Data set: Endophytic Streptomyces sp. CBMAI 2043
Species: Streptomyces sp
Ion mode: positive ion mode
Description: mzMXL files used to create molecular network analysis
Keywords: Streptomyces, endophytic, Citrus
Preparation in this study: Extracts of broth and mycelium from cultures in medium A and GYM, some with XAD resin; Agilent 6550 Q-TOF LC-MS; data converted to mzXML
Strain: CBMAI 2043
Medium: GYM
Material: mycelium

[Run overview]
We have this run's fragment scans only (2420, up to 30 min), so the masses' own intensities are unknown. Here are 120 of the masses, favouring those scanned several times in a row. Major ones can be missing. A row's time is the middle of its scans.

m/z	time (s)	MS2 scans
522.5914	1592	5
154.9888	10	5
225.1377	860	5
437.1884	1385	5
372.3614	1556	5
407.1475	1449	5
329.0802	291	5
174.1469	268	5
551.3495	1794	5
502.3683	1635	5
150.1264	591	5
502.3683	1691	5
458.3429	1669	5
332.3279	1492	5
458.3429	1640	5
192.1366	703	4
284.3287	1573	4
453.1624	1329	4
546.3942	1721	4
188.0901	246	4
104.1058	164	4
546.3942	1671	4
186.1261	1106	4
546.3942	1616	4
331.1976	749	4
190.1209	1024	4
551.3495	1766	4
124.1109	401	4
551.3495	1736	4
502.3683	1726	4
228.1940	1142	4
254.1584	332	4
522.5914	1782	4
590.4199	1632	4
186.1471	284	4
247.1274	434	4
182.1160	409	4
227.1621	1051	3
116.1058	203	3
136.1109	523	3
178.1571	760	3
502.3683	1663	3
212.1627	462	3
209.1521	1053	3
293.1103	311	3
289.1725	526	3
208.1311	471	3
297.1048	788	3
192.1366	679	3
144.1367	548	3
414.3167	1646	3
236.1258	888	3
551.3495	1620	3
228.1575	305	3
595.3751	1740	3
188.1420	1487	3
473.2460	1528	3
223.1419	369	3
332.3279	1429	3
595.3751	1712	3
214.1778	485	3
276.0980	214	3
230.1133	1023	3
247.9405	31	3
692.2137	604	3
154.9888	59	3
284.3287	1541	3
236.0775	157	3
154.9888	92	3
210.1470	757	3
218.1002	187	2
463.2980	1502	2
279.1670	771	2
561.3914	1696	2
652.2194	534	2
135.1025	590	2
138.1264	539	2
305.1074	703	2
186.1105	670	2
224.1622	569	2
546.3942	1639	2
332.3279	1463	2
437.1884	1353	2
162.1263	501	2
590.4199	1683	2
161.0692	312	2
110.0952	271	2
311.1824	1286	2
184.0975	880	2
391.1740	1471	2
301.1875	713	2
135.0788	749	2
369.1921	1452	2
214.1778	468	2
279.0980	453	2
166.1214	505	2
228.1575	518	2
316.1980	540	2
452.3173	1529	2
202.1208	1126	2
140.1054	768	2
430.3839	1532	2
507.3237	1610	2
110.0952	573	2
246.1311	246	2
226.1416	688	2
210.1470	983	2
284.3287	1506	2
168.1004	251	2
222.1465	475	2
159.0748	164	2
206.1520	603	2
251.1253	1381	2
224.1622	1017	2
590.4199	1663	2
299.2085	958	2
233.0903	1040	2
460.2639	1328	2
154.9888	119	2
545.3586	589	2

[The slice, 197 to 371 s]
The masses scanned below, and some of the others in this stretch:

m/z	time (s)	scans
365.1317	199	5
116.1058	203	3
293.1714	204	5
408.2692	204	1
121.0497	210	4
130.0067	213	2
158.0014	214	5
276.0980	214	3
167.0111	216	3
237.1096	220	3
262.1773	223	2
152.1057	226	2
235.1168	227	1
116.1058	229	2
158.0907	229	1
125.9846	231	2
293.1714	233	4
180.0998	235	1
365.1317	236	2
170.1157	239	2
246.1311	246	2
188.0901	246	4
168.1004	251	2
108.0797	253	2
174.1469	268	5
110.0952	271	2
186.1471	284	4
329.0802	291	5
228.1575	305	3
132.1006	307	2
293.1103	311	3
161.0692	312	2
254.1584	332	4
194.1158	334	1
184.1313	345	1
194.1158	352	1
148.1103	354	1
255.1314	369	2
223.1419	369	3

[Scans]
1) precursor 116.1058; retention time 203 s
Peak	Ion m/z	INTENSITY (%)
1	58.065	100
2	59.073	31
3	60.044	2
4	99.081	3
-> Ion formula C6H14NO+; adduct and structure open. (p = 1.00).
Assigned peaks:
  58.065: C3H8N+ (C3H6O lost)

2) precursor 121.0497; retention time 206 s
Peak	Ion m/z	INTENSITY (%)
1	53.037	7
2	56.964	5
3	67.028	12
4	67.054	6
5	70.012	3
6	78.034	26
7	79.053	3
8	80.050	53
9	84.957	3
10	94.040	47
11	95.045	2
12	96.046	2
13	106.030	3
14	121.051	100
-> Ion formula C5H5N4+; adduct and structure open.

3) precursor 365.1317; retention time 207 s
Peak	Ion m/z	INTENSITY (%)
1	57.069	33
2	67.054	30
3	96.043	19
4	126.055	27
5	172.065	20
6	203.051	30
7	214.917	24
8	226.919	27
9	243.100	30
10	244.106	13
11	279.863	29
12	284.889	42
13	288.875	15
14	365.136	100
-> By mass alone: 67.054 C5H7+, 57.069 C4H9+.

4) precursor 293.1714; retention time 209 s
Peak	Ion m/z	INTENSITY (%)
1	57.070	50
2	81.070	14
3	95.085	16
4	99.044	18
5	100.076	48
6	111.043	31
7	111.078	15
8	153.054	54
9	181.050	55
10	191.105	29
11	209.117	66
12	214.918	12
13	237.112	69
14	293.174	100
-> Mass differences fit C4H8 to 237.112. By mass alone: 95.085 C7H11+, 81.070 C6H9+, 57.070 C4H9+.

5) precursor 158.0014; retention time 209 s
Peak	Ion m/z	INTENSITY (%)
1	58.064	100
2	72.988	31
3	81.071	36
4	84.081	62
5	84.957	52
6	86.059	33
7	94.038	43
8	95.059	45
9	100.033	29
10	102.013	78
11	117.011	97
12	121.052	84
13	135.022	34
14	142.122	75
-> Not annotated.

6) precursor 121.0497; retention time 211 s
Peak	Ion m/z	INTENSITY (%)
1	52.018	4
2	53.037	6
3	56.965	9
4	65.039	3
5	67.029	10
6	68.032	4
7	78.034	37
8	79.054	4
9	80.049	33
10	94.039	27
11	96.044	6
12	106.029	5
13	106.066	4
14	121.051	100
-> Ion formula C5H5N4+; adduct and structure open.

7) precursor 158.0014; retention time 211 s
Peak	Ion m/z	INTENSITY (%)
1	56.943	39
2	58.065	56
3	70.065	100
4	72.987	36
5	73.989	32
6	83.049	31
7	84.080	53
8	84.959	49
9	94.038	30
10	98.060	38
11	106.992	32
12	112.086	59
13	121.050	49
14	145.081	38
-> Unknown.

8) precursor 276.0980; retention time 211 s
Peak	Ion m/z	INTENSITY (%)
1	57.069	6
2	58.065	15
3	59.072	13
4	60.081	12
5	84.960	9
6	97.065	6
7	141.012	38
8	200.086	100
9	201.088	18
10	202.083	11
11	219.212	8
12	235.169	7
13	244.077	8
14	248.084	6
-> By mass alone: 97.065 C6H9O+, 60.081 C3H10N+, 58.065 C3H8N+.

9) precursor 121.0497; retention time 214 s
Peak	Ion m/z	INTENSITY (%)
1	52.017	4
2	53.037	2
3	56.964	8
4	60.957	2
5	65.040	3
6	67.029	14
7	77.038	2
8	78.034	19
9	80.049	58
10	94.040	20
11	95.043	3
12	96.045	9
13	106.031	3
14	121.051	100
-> Ion formula C5H5N4+; adduct and structure open.

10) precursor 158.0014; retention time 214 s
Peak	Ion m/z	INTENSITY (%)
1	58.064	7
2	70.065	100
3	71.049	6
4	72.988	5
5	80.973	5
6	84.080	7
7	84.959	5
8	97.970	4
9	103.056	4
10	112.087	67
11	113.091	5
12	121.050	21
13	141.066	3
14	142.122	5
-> Unknown.

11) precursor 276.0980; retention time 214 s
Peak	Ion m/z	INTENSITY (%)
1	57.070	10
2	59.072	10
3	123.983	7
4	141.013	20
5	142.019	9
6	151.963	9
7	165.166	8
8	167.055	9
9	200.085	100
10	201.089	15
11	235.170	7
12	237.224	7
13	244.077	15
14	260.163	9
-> By mass alone: 57.070 C4H9+.

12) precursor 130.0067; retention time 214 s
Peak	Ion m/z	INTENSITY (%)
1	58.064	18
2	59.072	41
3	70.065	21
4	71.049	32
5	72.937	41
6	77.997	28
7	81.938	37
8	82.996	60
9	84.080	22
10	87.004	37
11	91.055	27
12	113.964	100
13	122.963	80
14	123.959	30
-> Likely iron adduct ion: FeC4H10O+. (p = 0.97)

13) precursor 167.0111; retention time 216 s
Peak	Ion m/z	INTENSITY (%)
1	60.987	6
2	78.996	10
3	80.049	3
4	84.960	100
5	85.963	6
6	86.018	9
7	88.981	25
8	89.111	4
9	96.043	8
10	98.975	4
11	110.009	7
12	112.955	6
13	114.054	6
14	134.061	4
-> Reads as inorganic or metal-containing ion. (p = 0.80)

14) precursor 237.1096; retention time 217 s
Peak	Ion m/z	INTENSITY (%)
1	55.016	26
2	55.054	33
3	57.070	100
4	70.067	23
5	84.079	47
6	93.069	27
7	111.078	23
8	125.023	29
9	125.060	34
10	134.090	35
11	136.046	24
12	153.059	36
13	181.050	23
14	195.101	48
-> Mass differences fit C2H2O to 195.101. By mass alone: 125.060 C7H9O2+, 57.070 C4H9+, 55.054 C4H7+.

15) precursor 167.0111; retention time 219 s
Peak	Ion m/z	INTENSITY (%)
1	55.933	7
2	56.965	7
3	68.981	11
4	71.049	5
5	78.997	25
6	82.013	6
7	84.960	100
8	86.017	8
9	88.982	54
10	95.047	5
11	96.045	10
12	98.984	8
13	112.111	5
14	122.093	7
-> Reads as inorganic or metal-containing ion. (p = 0.80)

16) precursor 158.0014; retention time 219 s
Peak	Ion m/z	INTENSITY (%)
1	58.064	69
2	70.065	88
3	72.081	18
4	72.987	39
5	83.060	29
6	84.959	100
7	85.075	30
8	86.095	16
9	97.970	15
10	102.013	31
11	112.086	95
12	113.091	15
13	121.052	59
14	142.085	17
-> No annotation.

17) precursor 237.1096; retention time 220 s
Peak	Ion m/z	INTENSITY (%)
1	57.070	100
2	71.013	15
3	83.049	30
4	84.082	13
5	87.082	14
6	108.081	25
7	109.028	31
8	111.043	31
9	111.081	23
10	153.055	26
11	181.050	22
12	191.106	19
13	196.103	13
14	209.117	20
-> Mass differences fit CO to 209.117, CH2O2 to 191.106, C4H8 to 181.050. By mass alone: 111.081 C7H11O+, 108.081 C7H10N+, 71.013 C3H3O2+, 57.070 C4H9+.

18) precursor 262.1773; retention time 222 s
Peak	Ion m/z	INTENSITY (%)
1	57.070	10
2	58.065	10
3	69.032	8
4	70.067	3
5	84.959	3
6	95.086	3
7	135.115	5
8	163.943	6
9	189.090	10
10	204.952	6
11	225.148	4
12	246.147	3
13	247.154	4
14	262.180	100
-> Tentative composition C16H24NO2+.

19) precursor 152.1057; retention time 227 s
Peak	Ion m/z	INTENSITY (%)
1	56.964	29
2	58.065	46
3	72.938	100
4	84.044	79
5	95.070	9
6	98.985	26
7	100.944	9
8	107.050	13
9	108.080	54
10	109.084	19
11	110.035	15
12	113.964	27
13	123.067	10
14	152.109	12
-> Ion formula C9H14NO+; adduct and structure open. Some main peaks are unassigned, so the spectrum may be mixed.

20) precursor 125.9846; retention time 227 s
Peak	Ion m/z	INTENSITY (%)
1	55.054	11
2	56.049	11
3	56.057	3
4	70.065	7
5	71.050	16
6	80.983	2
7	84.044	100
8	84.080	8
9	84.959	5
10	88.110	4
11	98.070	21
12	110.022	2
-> Unknown.

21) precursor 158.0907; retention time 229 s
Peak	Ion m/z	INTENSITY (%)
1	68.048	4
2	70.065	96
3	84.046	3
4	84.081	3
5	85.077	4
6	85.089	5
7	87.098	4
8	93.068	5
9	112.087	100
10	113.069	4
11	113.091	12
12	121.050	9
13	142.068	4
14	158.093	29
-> Candidate ion formulas, none certain: C6H12N3O2+ 0.46. Mass differences fit CH2O2 to 112.087. By mass alone: 112.087 C5H10N3+, 70.065 C4H8N+. Commonly read as 70.065 (proline immonium), though other structures fit.

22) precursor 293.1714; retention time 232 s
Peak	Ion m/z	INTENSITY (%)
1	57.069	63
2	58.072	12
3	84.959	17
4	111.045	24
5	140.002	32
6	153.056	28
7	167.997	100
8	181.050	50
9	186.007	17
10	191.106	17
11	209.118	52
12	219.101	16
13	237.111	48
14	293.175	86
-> Ion formula C17H25O4+; adduct and structure open. A better scan would help confirm this. (p = 0.90).
Assigned peaks:
  57.069: C4H9+
  111.045: C6H7O2+ (C11H18O2 lost)
  181.050: C9H9O4+ (C8H16 lost)
  191.106: C12H15O2+ (C5H10O2 lost)
  209.118: C12H17O3+ (C5H8O lost)
  219.101: C13H15O3+ (C4H10O lost)
  237.111: C13H17O4+ (C4H8 lost)
  293.175: C17H25O4+ precursor

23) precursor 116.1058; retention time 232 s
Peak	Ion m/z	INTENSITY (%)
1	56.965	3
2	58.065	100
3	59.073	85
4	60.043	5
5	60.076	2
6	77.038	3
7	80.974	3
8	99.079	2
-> Likely Acetonyltrimethylammonium, CC(=O)C[N+](C)(C)C (C6H14NO, [M]+). (p = 0.78).
Assigned peaks:
  58.065: C3H8N+ dimethyliminium
  60.043: C2H6NO+ (C4H8 lost)
Structure candidates for C6H14NO [M]+, most likely first:
  Acetonyltrimethylammonium, CC(=O)C[N+](C)(C)C, p=0.78
  something else, p=0.22

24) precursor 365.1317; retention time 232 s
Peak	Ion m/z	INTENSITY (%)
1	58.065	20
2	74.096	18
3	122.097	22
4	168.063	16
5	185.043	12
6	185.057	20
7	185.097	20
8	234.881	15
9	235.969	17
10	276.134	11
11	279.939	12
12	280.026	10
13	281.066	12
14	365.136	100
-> By mass alone: 122.097 C8H12N+, 74.096 C4H12N+, 58.065 C3H8N+.

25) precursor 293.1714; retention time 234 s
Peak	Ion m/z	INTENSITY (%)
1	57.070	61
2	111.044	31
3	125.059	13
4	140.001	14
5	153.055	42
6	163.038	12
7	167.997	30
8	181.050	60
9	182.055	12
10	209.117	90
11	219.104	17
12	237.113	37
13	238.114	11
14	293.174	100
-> Tentative composition C17H25O4+. A better scan would help confirm this. (p = 0.87).
Assigned peaks:
  57.070: C4H9+
  111.044: C6H7O2+ (C11H18O2 lost)
  125.059: C7H9O2+ (C10H16O2 lost)
  153.055: C8H9O3+ (C9H16O lost)
  181.050: C9H9O4+ (C8H16 lost)
  209.117: C12H17O3+ (C5H8O lost)
  237.113: C13H17O4+ (C4H8 lost)
  293.174: C17H25O4+ precursor

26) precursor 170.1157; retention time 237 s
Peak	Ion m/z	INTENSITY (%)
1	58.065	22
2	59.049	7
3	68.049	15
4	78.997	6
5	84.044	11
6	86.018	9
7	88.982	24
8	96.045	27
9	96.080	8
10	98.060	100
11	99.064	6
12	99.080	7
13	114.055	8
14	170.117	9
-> Ion formula C9H16NO2+; adduct and structure open. (p = 0.99).
Assigned peaks:
  58.065: C3H8N+ (C6H8O2 lost)
  59.049: C3H7O+ (C6H9NO lost)
  68.049: C4H6N+ (C5H10O2 lost)
  84.044: C4H6NO+ (C5H10O lost)
  96.045: C5H6NO+ (C4H10O lost)
  96.080: C6H10N+ (C3H6O2 lost)
  98.060: C5H8NO+ (C4H8O lost)
  99.080: C6H11O+ (C3H5NO lost)
  114.055: C5H8NO2+ (C4H8 lost)
  170.117: C9H16NO2+ precursor

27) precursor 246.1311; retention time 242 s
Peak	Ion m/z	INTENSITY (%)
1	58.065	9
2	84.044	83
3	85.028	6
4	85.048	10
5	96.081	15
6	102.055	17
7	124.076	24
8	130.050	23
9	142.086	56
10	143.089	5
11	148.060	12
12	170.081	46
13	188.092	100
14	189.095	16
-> Likely formula C11H19NO5 ([M+H]+, ion C11H20NO5+). (p = 1.00).
Assigned peaks:
  58.065: C3H8N+ (C8H12O5 lost)
  84.044: C4H6NO+ (C7H14O4 lost)
  85.028: C4H5O2+ (C7H15NO3 lost)
  96.081: C6H10N+ (C5H10O5 lost)
  102.055: C4H8NO2+ (C7H12O3 lost)
  124.076: C7H10NO+ (C4H10O4 lost)
  130.050: C5H8NO3+ (C6H12O2 lost)
  142.086: C7H12NO2+ (C4H8O3 lost)
  148.060: C5H10NO4+ (C6H10O lost)
  170.081: C8H12NO3+ (C3H8O2 lost)
  188.092: C8H14NO4+ (C3H6O lost)
Structure candidates for C11H19NO5 [M+H]+, most likely first:
  CC(=O)CC(C)(C)NC(CCC(=O)O)C(=O)O (in silico), p=0.19
  CCC(CC(C)=O)NC(CCC(=O)O)C(=O)O (in silico), p=0.03
  something else, p=0.78

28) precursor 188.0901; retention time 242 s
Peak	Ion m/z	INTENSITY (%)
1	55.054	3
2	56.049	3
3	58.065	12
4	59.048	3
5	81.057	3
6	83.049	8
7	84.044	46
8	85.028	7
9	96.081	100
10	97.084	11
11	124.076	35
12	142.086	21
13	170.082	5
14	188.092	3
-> Ion formula C8H14NO4+; adduct and structure open. (p = 1.00).
Assigned peaks:
  58.065: C3H8N+ (C5H6O4 lost)
  83.049: C5H7O+ (C3H7NO3 lost)
  84.044: C4H6NO+ (C4H8O3 lost)
  85.028: C4H5O2+ (C4H9NO2 lost)
  96.081: C6H10N+ (C2H4O4 lost)
  124.076: C7H10NO+ (CH2O2 + H2O lost)
  142.086: C7H12NO2+ (CH2O2 lost)
  170.082: C8H12NO3+ (H2O lost)
  188.092: C8H14NO4+ precursor

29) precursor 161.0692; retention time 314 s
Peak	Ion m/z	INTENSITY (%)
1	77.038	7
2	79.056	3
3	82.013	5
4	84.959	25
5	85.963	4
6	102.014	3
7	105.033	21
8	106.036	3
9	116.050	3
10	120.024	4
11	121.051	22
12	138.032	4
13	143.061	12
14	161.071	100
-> Likely formula C9H8N2O ([M+H]+, ion C9H9N2O+).

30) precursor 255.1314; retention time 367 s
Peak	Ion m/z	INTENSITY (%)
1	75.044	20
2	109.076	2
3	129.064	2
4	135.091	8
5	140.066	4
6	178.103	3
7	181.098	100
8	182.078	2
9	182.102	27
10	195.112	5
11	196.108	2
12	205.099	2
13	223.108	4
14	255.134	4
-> Candidate ion formulas, none certain: C12H19N2O4+ 0.16. By mass alone: 75.044 C3H7O2+.

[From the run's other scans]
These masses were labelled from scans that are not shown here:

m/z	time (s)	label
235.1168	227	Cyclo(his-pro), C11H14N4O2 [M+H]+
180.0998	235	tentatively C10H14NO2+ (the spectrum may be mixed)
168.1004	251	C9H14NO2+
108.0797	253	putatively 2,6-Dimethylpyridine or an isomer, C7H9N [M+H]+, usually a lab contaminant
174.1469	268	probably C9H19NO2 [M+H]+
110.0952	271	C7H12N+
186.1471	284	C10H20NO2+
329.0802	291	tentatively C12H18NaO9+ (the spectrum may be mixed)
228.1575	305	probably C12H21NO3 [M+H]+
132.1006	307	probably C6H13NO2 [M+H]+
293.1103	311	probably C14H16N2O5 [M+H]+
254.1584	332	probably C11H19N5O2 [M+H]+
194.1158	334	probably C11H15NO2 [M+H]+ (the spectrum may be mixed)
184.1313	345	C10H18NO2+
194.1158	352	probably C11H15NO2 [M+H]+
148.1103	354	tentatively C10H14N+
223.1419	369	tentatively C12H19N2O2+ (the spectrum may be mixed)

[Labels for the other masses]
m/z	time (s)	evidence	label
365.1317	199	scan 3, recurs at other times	not assigned (perhaps background, or a peak's tail)
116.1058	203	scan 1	C6H14NO+
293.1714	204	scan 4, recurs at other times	not assigned (perhaps background, or a peak's tail)
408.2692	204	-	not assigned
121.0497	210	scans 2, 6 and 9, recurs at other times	probably C5H5N4+ (perhaps background, or a peak's tail)
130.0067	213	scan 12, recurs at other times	probably an iron adduct ion (perhaps background, or a peak's tail)
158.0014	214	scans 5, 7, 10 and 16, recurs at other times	not assigned (perhaps background, or a peak's tail)
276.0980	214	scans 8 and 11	not assigned
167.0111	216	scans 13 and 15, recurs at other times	probably an inorganic or metal-containing ion (perhaps background, or a peak's tail)
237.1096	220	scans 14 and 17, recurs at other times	not assigned (perhaps background, or a peak's tail)
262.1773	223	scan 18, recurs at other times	tentatively C16H24NO2+ (perhaps background, or a peak's tail)
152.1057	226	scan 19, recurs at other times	probably C9H14NO+ (the spectrum may be mixed) (perhaps background, or a peak's tail)
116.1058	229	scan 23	likely Acetonyltrimethylammonium, C6H14NO [M]+
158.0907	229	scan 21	not assigned
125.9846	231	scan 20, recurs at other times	not assigned (perhaps background, or a peak's tail)
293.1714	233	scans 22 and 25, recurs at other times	probably C17H25O4+ (perhaps background, or a peak's tail)
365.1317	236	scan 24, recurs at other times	not assigned (perhaps background, or a peak's tail)
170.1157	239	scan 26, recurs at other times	C9H16NO2+ (perhaps background, or a peak's tail)
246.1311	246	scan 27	probably C11H19NO5 [M+H]+
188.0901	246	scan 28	C8H14NO4+
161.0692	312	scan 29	probably C9H8N2O [M+H]+
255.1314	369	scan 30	not assigned